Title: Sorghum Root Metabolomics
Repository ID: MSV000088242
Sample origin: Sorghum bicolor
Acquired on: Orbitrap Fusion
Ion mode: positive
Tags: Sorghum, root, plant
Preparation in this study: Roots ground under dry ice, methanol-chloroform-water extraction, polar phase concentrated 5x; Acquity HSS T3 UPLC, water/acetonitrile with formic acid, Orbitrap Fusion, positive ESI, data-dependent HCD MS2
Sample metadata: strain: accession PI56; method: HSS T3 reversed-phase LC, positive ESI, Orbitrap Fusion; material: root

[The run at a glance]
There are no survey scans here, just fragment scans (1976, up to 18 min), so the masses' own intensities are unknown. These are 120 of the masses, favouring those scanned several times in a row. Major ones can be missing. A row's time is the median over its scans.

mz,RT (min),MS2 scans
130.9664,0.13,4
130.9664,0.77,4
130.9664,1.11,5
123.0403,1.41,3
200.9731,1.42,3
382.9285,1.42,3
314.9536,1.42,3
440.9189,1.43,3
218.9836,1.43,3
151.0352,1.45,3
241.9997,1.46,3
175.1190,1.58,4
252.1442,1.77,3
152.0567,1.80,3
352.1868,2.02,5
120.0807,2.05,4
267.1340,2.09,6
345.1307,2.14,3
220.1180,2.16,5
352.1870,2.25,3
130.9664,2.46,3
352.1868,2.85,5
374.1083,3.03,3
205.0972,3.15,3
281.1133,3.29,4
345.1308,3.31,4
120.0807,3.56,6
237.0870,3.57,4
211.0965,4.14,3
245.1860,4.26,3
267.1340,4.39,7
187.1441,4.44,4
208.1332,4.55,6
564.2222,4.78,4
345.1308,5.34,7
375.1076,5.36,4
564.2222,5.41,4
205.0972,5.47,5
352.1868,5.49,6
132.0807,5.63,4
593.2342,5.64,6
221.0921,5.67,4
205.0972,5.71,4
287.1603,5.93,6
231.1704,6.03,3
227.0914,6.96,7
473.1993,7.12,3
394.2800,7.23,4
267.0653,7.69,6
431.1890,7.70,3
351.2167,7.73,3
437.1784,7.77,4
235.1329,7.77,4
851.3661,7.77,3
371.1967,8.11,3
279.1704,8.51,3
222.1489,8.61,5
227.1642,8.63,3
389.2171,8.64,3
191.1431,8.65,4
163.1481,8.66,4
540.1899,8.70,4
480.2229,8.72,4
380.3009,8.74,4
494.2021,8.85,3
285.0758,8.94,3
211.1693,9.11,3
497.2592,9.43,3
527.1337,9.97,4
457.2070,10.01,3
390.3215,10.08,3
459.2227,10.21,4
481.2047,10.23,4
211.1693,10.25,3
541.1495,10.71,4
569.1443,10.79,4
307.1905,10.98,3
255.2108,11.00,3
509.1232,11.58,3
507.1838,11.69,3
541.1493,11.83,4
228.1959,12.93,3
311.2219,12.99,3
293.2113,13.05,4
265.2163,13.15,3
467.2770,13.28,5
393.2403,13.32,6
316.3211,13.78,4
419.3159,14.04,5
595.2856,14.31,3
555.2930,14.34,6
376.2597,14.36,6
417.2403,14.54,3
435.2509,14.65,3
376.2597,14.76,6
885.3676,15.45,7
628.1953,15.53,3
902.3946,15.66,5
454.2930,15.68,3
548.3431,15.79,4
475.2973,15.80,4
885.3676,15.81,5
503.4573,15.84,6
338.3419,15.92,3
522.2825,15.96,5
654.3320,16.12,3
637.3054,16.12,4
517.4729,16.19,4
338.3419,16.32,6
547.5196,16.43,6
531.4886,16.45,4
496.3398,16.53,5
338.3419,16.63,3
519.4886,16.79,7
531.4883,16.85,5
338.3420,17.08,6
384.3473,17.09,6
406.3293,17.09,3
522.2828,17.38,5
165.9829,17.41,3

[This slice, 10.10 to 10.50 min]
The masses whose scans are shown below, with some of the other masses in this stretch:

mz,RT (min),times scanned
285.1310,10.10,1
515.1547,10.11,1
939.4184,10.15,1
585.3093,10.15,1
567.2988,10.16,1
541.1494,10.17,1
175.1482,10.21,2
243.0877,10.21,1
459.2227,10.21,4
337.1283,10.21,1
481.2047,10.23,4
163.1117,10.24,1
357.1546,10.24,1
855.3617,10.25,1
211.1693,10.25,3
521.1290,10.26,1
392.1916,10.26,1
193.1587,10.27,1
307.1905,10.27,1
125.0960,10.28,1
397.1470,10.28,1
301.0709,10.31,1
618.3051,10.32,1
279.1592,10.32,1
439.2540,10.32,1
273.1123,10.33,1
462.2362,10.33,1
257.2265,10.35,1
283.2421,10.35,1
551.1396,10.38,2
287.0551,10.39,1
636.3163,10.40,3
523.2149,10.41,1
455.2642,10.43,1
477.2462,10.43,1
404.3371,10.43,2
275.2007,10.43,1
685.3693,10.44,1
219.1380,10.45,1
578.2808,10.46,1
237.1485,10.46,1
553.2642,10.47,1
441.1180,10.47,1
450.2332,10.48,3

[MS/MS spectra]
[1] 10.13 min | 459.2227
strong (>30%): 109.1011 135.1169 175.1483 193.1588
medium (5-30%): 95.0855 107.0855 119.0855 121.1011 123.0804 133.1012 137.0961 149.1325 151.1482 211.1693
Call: Tentatively CC1=CC(=O)CC(C)(C)C1CCC(C)OC1OC(COC(=O)CC(=O)O)C(O)C(O)C1O or a related isomer (C22H34O10, [M+H]+).
Fragment ions: 95.0855 C7H11+; 107.0855 C8H11+; 109.1011 C8H13+; 119.0855 C9H11+; 121.1011 C9H13+; 123.0804 C8H11O+; 133.1012 C10H13+; 135.1169 C10H15+; 137.0961 C9H13O+; 149.1325 C11H17+; 151.1482 C11H19+; 175.1483 C13H19+; 193.1588 C13H21O+; 211.1693 C13H23O2+

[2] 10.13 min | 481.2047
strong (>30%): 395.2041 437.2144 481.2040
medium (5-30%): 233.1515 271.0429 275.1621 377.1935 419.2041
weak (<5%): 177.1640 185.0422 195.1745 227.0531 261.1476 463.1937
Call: Elutes with scan 1, and together they fit one molecule, C22H34O10, as [M+H]+ there and [M+Na]+ here. So this ion is probably C22H34NaO10+.

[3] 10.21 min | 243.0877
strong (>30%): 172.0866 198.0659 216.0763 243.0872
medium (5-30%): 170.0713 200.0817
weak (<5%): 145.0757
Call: Putatively lumichrome (C12H10N4O2, [M+H]+): Cc1cc2nc3nc(O)nc(O)c3nc2cc1C.
Fragment ions: 145.0757 C9H9N2+ (loss of C3H2N2O2); 170.0713 C10H8N3+ (loss of C2H3NO2); 172.0866 C10H10N3+ (loss of C2HNO2); 198.0659 C11H8N3O+ (loss of CH3NO); 200.0817 C11H10N3O+ (loss of HNCO); 216.0763 C11H10N3O2+ (loss of HCN); 243.0872 precursor

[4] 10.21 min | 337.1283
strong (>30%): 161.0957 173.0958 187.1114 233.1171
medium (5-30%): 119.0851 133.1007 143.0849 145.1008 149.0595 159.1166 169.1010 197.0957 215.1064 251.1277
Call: Likely formula C17H20O7 ([M+H]+, ion C17H21O7+).
Fragment ions: 119.0851 C9H11+; 133.1007 C10H13+; 143.0849 C11H11+; 145.1008 C11H13+; 149.0595 C9H9O2+; 159.1166 C12H15+; 161.0957 C11H13O+; 169.1010 C13H13+; 173.0958 C12H13O+; 187.1114 C13H15O+; 197.0957 C14H13O+; 215.1064 C14H15O2+; 233.1171 C14H17O3+; 251.1277 C14H19O4+ (loss of C3H2O3)

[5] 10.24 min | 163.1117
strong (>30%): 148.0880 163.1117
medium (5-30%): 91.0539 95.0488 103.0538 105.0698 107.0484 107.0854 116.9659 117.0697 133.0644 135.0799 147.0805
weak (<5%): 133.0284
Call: Composition C11H15O+; not identified further.
Fragment ions: 91.0539 C7H7+ (loss of C4H8O); 95.0488 C6H7O+ (loss of C5H8); 103.0538 C8H7+ (loss of C3H8O); 105.0698 C8H9+ (loss of C3H6O); 107.0484 C7H7O+ (loss of C4H8); 107.0854 C8H11+ (loss of C3H4O); 117.0697 C9H9+ (loss of C2H6O); 133.0644 C9H9O+ (loss of C2H6); 135.0799 C9H11O+ (loss of C2H4); 147.0805 C10H11O+ (loss of CH4); 148.0880 C10H12O+•; 163.1117 precursor

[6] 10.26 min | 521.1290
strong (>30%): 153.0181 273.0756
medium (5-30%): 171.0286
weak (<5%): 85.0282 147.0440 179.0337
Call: Composition C24H25O13+; not identified further.
Fragment ions: 147.0440 C9H7O2+; 153.0181 C7H5O4+; 171.0286 C7H7O5+; 273.0756 C15H13O5+

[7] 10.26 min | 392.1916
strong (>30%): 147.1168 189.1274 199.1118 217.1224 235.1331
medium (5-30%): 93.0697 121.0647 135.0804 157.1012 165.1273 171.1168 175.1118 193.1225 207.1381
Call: [M+NH4]+ of C17H26O9; probably CC(CC=CCC(C)C(CC(=O)O)OC(=O)CC(=O)O)C(O)CC(=O)O or a near isomer.
Fragment ions: 93.0697 C7H9+; 121.0647 C8H9O+; 135.0804 C9H11O+; 147.1168 C11H15+; 157.1012 C12H13+; 165.1273 C11H17O+; 171.1168 C13H15+; 175.1118 C12H15O+; 189.1274 C13H17O+; 193.1225 C12H17O2+; 199.1118 C14H15O+; 207.1381 C13H19O2+; 217.1224 C14H17O2+; 235.1331 C14H19O3+

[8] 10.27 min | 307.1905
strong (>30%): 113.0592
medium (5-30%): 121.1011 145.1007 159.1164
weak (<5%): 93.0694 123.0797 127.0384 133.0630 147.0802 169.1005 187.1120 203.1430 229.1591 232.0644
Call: Composition C18H27O4+; not identified further.
Fragment ions: 113.0592 C6H9O2+; 121.1011 C9H13+; 123.0797 C8H11O+; 127.0384 C6H7O3+; 145.1007 C11H13+; 159.1164 C12H15+; 187.1120 C13H15O+

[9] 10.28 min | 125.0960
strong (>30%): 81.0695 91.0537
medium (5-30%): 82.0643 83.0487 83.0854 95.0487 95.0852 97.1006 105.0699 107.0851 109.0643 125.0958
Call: Likely formula C8H12O ([M+H]+, ion C8H13O+).
Possible structures for C8H12O [M+H]+ (probability): 3,4-dimethyl-2-methylidenecyclopentan-1-one, C=C1C(=O)CC(C)C1C 0.06; 4,4-dimethyl-2-methylidenecyclopentan-1-one, C=C1CC(C)(C)CC1=O 0.04; other 0.90
Fragment ions: 81.0695 C6H9+ (loss of C2H4O); 83.0487 C5H7O+ (loss of C3H6); 83.0854 C6H11+ (loss of C2H2O); 91.0537 C7H7+; 95.0487 C6H7O+ (loss of C2H6); 95.0852 C7H11+ (loss of CH2O); 97.1006 C7H13+ (loss of CO); 107.0851 C8H11+ (loss of H2O); 109.0643 C7H9O+ (loss of CH4); 125.0958 precursor

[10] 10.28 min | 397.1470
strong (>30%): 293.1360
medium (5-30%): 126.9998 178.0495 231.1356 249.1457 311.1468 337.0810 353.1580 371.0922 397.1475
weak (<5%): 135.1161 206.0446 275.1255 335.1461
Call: Elutes with scan 7, and together they fit one molecule, C17H26O9, as [M+NH4]+ there and [M+Na]+ here. That would make the ion C17H26NaO9+.

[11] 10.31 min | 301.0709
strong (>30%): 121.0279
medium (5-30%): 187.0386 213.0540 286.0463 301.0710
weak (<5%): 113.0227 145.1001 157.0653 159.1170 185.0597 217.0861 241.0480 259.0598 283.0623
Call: Composition C16H13O6+; not identified further.
Fragment ions: 121.0279 C7H5O2+; 187.0386 C11H7O3+; 213.0540 C13H9O3+ (loss of C3H4O3); 301.0710 precursor

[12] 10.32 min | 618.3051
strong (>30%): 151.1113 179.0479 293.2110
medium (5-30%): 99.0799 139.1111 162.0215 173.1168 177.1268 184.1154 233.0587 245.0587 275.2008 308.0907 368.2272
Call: Likely formula C28H47N3O10S ([M+H]+, ion C28H48N3O10S+). Class: Carboxylic acids and derivatives.
Possible structures for C28H47N3O10S [M+H]+ (probability): CCCCCC(=O)C=CC(SCC(NC(=O)CCC(N)C(=O)O)C(=O)NCC(=O)O)C(O)CCCCCCCC(=O)O (in silico) 0.13; CCCCCC(=O)CC(SCC(NC(=O)CCC(N)C(=O)O)C(=O)NCC(=O)O)C1OC1CCCCCCCC(=O)O (in silico) 0.03; other 0.84
Fragment ions: 99.0799 C6H11O+; 139.1111 C9H15O+; 151.1113 C10H15O+; 162.0215 C5H8NO3S+; 173.1168 C9H17O3+; 177.1268 C12H17O+; 184.1154 C10H18NS+; 293.2110 C18H29O3+; 368.2272 C16H34NO8+

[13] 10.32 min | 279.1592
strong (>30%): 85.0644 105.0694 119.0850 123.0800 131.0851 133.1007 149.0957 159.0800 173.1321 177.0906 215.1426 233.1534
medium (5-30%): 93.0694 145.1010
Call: Likely formula C16H22O4 ([M+H]+, ion C16H23O4+).
Fragment ions: 85.0644 C5H9O+; 93.0694 C7H9+; 105.0694 C8H9+; 119.0850 C9H11+; 123.0800 C8H11O+; 131.0851 C10H11+; 133.1007 C10H13+; 145.1010 C11H13+; 149.0957 C10H13O+; 159.0800 C11H11O+; 173.1321 C13H17+; 177.0906 C11H13O2+; 215.1426 C15H19O+ (loss of CH2O2 + H2O); 233.1534 C15H21O2+ (loss of CH2O2)

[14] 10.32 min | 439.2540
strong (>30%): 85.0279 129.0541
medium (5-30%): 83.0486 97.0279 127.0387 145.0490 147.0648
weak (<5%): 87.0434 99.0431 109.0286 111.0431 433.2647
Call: Likely formula C20H38O10 ([M+H]+, ion C20H39O10+). Class: Fatty Acyls.
Possible structures for C20H38O10 [M+H]+ (probability): CCCCCCCCOC1OC(CO)C(O)C(O)C1OC1OC(C)C(O)C(O)C1O 0.11; CCCCCCCCOC1OC(CO)C(OC2OC(C)C(O)C(O)C2O)C(O)C1O 0.04; CCCCCCCCOC1OC(COC2OC(C)C(O)C(O)C2O)C(O)C(O)C1O 0.04; CCCCCCCCOC1OC(CO)C(O)C(OC2OC(C)C(O)C(O)C2O)C1O 0.03; other 0.78
Fragment ions: 83.0486 C5H7O+; 85.0279 C4H5O2+; 97.0279 C5H5O2+; 99.0431 C5H7O2+; 111.0431 C6H7O2+; 127.0387 C6H7O3+; 129.0541 C6H9O3+; 145.0490 C6H9O4+; 147.0648 C6H11O4+

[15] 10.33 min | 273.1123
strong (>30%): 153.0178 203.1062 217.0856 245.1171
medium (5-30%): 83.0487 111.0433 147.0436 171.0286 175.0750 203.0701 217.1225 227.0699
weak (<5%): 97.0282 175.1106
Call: Composition C16H17O4+; not identified further.
Fragment ions: 83.0487 C5H7O+; 97.0282 C5H5O2+; 111.0433 C6H7O2+; 147.0436 C9H7O2+; 153.0178 C7H5O4+; 175.0750 C11H11O2+ (loss of C5H6O2); 175.1106 C12H15O+ (loss of C4H2O3); 203.0701 C12H11O3+ (loss of C4H6O); 203.1062 C13H15O2+ (loss of C3H2O2); 217.0856 C13H13O3+ (loss of C3H4O); 217.1225 C14H17O2+ (loss of C2O2); 227.0699 C14H11O3+ (loss of C2H6O); 245.1171 C15H17O3+ (loss of CO)

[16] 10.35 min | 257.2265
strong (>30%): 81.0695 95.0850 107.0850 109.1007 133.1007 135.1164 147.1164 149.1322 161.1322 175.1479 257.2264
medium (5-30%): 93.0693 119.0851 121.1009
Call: Composition C19H29+; not identified further.
Possible structures (probability): Androstane-3,17-diol, CC12CCC3C(CCC4CC(O)CCC43C)C1CCC2O as [M+H-2H2O]+ 0.17; CC12CCCC1C1CC=C3CC(O)CCC3(C)C1CC2 as [M+H-H2O]+ 0.09; CC12CCCC=C1CCC1C2CCC2(C)C(O)CCC12 as [M+H-H2O]+ 0.09; other 0.65
Fragment ions: 81.0695 C6H9+; 93.0693 C7H9+; 95.0850 C7H11+; 107.0850 C8H11+; 109.1007 C8H13+; 119.0851 C9H11+; 121.1009 C9H13+; 133.1007 C10H13+; 135.1164 C10H15+; 147.1164 C11H15+; 149.1322 C11H17+; 161.1322 C12H17+ (loss of C7H12); 175.1479 C13H19+ (loss of C6H10); 257.2264 precursor

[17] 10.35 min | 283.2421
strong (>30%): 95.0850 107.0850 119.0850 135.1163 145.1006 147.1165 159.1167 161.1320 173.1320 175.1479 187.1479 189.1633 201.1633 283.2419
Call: Composition C21H31+; not identified further.
Possible structures (probability): C=CC1CCC2C3C(O)CC4CC(O)CCC4(C)C3CCC12C as [M+H-2H2O]+ 0.23; C=CC1CCC2C3CCC4CC(O)CCC4(C)C3CC(O)C12C as [M+H-2H2O]+ 0.07; C=CC1CCC2C(=CC=C3CCCCC3=C)CCCC12C as [M+H]+ 0.05; other 0.65
Fragment ions: 95.0850 C7H11+; 107.0850 C8H11+; 119.0850 C9H11+; 135.1163 C10H15+; 145.1006 C11H13+; 147.1165 C11H15+; 159.1167 C12H15+; 161.1320 C12H17+; 173.1320 C13H17+; 175.1479 C13H19+; 187.1479 C14H19+ (loss of C7H12); 189.1633 C14H21+ (loss of C7H10); 201.1633 C15H21+ (loss of C6H10); 283.2419 precursor

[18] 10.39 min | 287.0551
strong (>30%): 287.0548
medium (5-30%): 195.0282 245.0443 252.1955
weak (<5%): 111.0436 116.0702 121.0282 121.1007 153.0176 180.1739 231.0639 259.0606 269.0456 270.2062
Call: Composition C15H11O6+; not identified further.
Fragment ions: 121.0282 C7H5O2+; 153.0176 C7H5O4+; 195.0282 C9H7O5+ (loss of C6H4O); 231.0639 C13H11O4+ (loss of C2O2); 245.0443 C13H9O5+ (loss of C2H2O); 287.0548 precursor

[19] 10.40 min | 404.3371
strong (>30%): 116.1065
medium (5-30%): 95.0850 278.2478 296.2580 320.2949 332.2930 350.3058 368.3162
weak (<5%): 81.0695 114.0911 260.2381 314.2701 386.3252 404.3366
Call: Likely formula C22H45NO5 ([M+H]+, ion C22H46NO5+).
Fragment ions: 95.0850 C7H11+; 114.0911 C6H12NO+; 116.1065 C6H14NO+; 332.2930 C22H38NO+; 386.3252 C22H44NO4+ (loss of H2O); 404.3366 precursor

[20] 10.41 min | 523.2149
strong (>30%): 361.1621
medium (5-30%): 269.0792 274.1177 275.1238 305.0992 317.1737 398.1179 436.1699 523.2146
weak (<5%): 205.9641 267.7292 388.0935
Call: Tentative composition C24H36NaO11+.

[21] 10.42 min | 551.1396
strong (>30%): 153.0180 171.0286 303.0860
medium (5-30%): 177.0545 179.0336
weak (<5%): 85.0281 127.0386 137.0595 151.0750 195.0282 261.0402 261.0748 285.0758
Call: Likely formula C25H26O14 ([M+H]+, ion C25H27O14+).
Possible structures for C25H26O14 [M+H]+ (probability): COc1ccc(C2CC(=O)c3c(O)cc(OC4OC(COC(=O)CC(=O)O)C(O)C(O)C4O)cc3O2)cc1O (in silico) 0.19; other 0.81
Fragment ions: 151.0750 C9H11O2+; 153.0180 C7H5O4+; 171.0286 C7H7O5+; 177.0545 C10H9O3+; 179.0336 C9H7O4+; 303.0860 C16H15O6+

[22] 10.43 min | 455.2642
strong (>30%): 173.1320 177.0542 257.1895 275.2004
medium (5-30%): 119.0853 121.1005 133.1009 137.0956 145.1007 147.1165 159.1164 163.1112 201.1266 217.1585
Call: Tentative composition C24H39O8+.
Fragment ions: 119.0853 C9H11+; 121.1005 C9H13+; 133.1009 C10H13+; 137.0956 C9H13O+; 145.1007 C11H13+; 147.1165 C11H15+; 159.1164 C12H15+; 163.1112 C11H15O+; 173.1320 C13H17+; 177.0542 C10H9O3+; 201.1266 C14H17O+; 217.1585 C15H21O+; 257.1895 C18H25O+; 275.2004 C18H27O2+

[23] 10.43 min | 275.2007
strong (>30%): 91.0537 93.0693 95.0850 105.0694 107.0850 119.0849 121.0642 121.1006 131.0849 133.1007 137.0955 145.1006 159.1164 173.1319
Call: Composition C18H27O2+; not identified further.
Fragment ions: 91.0537 C7H7+; 93.0693 C7H9+; 95.0850 C7H11+; 105.0694 C8H9+; 107.0850 C8H11+; 119.0849 C9H11+; 121.0642 C8H9O+; 121.1006 C9H13+; 131.0849 C10H11+; 133.1007 C10H13+; 137.0955 C9H13O+; 145.1006 C11H13+; 159.1164 C12H15+; 173.1319 C13H17+

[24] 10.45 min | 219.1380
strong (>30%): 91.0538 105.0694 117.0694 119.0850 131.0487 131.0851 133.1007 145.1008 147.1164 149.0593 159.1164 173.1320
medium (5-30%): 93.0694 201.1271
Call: Composition C14H19O2+; not identified further.
Fragment ions: 91.0538 C7H7+; 93.0694 C7H9+; 105.0694 C8H9+; 117.0694 C9H9+; 119.0850 C9H11+; 131.0487 C9H7O+ (loss of C5H12O); 131.0851 C10H11+ (loss of C4H8O2); 133.1007 C10H13+ (loss of C4H6O2); 145.1008 C11H13+ (loss of C3H6O2); 147.1164 C11H15+ (loss of C3H4O2); 149.0593 C9H9O2+ (loss of C5H10); 159.1164 C12H15+ (loss of C2H4O2); 173.1320 C13H17+ (loss of CH2O2); 201.1271 C14H17O+ (loss of H2O)

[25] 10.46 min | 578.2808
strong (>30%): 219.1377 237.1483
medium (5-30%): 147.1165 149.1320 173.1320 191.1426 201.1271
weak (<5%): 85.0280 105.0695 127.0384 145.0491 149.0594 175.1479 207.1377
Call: Likely formula C26H40O13 ([M+NH4]+, ion C26H44NO13+).
Fragment ions: 147.1165 C11H15+; 149.1320 C11H17+; 173.1320 C13H17+; 191.1426 C13H19O+; 201.1271 C14H17O+; 219.1377 C14H19O2+; 237.1483 C14H21O3+

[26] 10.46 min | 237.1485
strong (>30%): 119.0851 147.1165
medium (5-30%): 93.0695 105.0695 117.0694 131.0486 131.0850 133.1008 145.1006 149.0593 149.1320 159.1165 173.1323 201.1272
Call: Composition C14H21O3+; not identified further.
Fragment ions: 93.0695 C7H9+; 105.0695 C8H9+; 117.0694 C9H9+; 119.0851 C9H11+; 131.0850 C10H11+; 133.1008 C10H13+; 145.1006 C11H13+ (loss of C3H8O3); 147.1165 C11H15+ (loss of C3H6O3); 149.0593 C9H9O2+ (loss of C5H12O); 149.1320 C11H17+ (loss of C3H4O3); 159.1165 C12H15+ (loss of C2H6O3); 173.1323 C13H17+ (loss of CH2O2 + H2O); 201.1272 C14H17O+ (loss of 2 H2O)

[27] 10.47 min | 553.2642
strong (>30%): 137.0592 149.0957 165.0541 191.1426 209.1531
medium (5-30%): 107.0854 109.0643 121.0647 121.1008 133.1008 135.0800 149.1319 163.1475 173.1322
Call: Composition C28H41O11+; not identified further.
Fragment ions: 107.0854 C8H11+; 109.0643 C7H9O+; 121.0647 C8H9O+; 121.1008 C9H13+; 133.1008 C10H13+; 135.0800 C9H11O+; 137.0592 C8H9O2+; 149.0957 C10H13O+; 149.1319 C11H17+; 163.1475 C12H19+; 165.0541 C9H9O3+; 173.1322 C13H17+; 191.1426 C13H19O+; 209.1531 C13H21O2+

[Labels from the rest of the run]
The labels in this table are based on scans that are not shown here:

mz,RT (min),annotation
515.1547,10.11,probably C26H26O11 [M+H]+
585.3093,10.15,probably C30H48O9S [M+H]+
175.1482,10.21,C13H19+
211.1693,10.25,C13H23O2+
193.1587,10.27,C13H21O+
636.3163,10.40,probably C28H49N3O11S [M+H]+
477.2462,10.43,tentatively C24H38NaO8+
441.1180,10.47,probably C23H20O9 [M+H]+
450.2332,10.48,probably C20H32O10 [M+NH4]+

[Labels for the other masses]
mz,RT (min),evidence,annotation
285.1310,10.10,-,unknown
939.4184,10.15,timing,probably [2M+Na]+ of the molecule that gives 459.2227 (C22H34O10)
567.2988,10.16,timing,probably [M+H-H2O]+ of the molecule that gives 585.3093 (C30H48O9S)
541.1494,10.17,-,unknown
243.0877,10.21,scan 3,"putatively lumichrome, C12H10N4O2 [M+H]+"
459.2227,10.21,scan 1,"tentatively CC1=CC(=O)CC(C)(C)C1CCC(C)OC1OC(COC(=O)CC(=O)O)C(O)C(O)C1O or an isomer, C22H34O10 [M+H]+"
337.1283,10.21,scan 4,probably C17H20O7 [M+H]+
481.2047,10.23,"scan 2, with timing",probably [M+Na]+ of the molecule that gives 459.2227 (C22H34O10)
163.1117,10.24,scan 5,C11H15O+
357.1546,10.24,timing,probably [M+H-H2O]+ of the molecule that gives 392.1916 (C17H26O9)
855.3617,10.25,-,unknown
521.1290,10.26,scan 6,C24H25O13+
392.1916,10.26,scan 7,"likely CC(CC=CCC(C)C(CC(=O)O)OC(=O)CC(=O)O)C(O)CC(=O)O or an isomer, C17H26O9 [M+NH4]+"
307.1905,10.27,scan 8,C18H27O4+
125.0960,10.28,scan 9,probably C8H12O [M+H]+
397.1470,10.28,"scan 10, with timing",probably [M+Na]+ of the molecule that gives 392.1916 (C17H26O9)
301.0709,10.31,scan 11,C16H13O6+
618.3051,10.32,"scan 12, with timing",probably [M+H-H2O]+ of the molecule that gives 636.3163 (C28H49N3O11S)
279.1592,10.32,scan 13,probably C16H22O4 [M+H]+
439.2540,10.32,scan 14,probably C20H38O10 [M+H]+
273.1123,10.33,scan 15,C16H17O4+
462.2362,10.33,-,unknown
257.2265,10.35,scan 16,C19H29+
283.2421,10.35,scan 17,C21H31+
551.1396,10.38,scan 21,probably C25H26O14 [M+H]+
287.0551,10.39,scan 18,C15H11O6+
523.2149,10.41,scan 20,tentatively C24H36NaO11+
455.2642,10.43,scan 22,tentatively C24H39O8+
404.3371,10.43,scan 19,probably C22H45NO5 [M+H]+
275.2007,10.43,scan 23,C18H27O2+
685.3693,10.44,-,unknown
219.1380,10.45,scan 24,C14H19O2+
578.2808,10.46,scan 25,probably C26H40O13 [M+NH4]+
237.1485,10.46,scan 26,C14H21O3+
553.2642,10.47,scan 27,C28H41O11+

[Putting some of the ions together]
- At 10.15 min, 2 masses probably come from one molecule, C30H48O9S: 585.3093 [M+H]+ and 567.2988 [M+H-H2O]+.
- At 10.21 min, 3 masses probably come from one molecule, tentatively CC1=CC(=O)CC(C)(C)C1CCC(C)OC1OC(COC(=O)CC(=O)O)C(O)C(O)C1O or an isomer (C22H34O10): 459.2227 [M+H]+, 481.2047 [M+Na]+ and 939.4184 [2M+Na]+.
- At 10.26 min, 3 masses probably come from one molecule, likely CC(CC=CCC(C)C(CC(=O)O)OC(=O)CC(=O)O)C(O)CC(=O)O or an isomer (C17H26O9): 392.1916 [M+NH4]+, 397.1470 [M+Na]+ and 357.1546 [M+H-H2O]+.
- At 10.40 min, 2 masses probably come from one molecule, C28H49N3O11S: 636.3163 [M+H]+ and 618.3051 [M+H-H2O]+.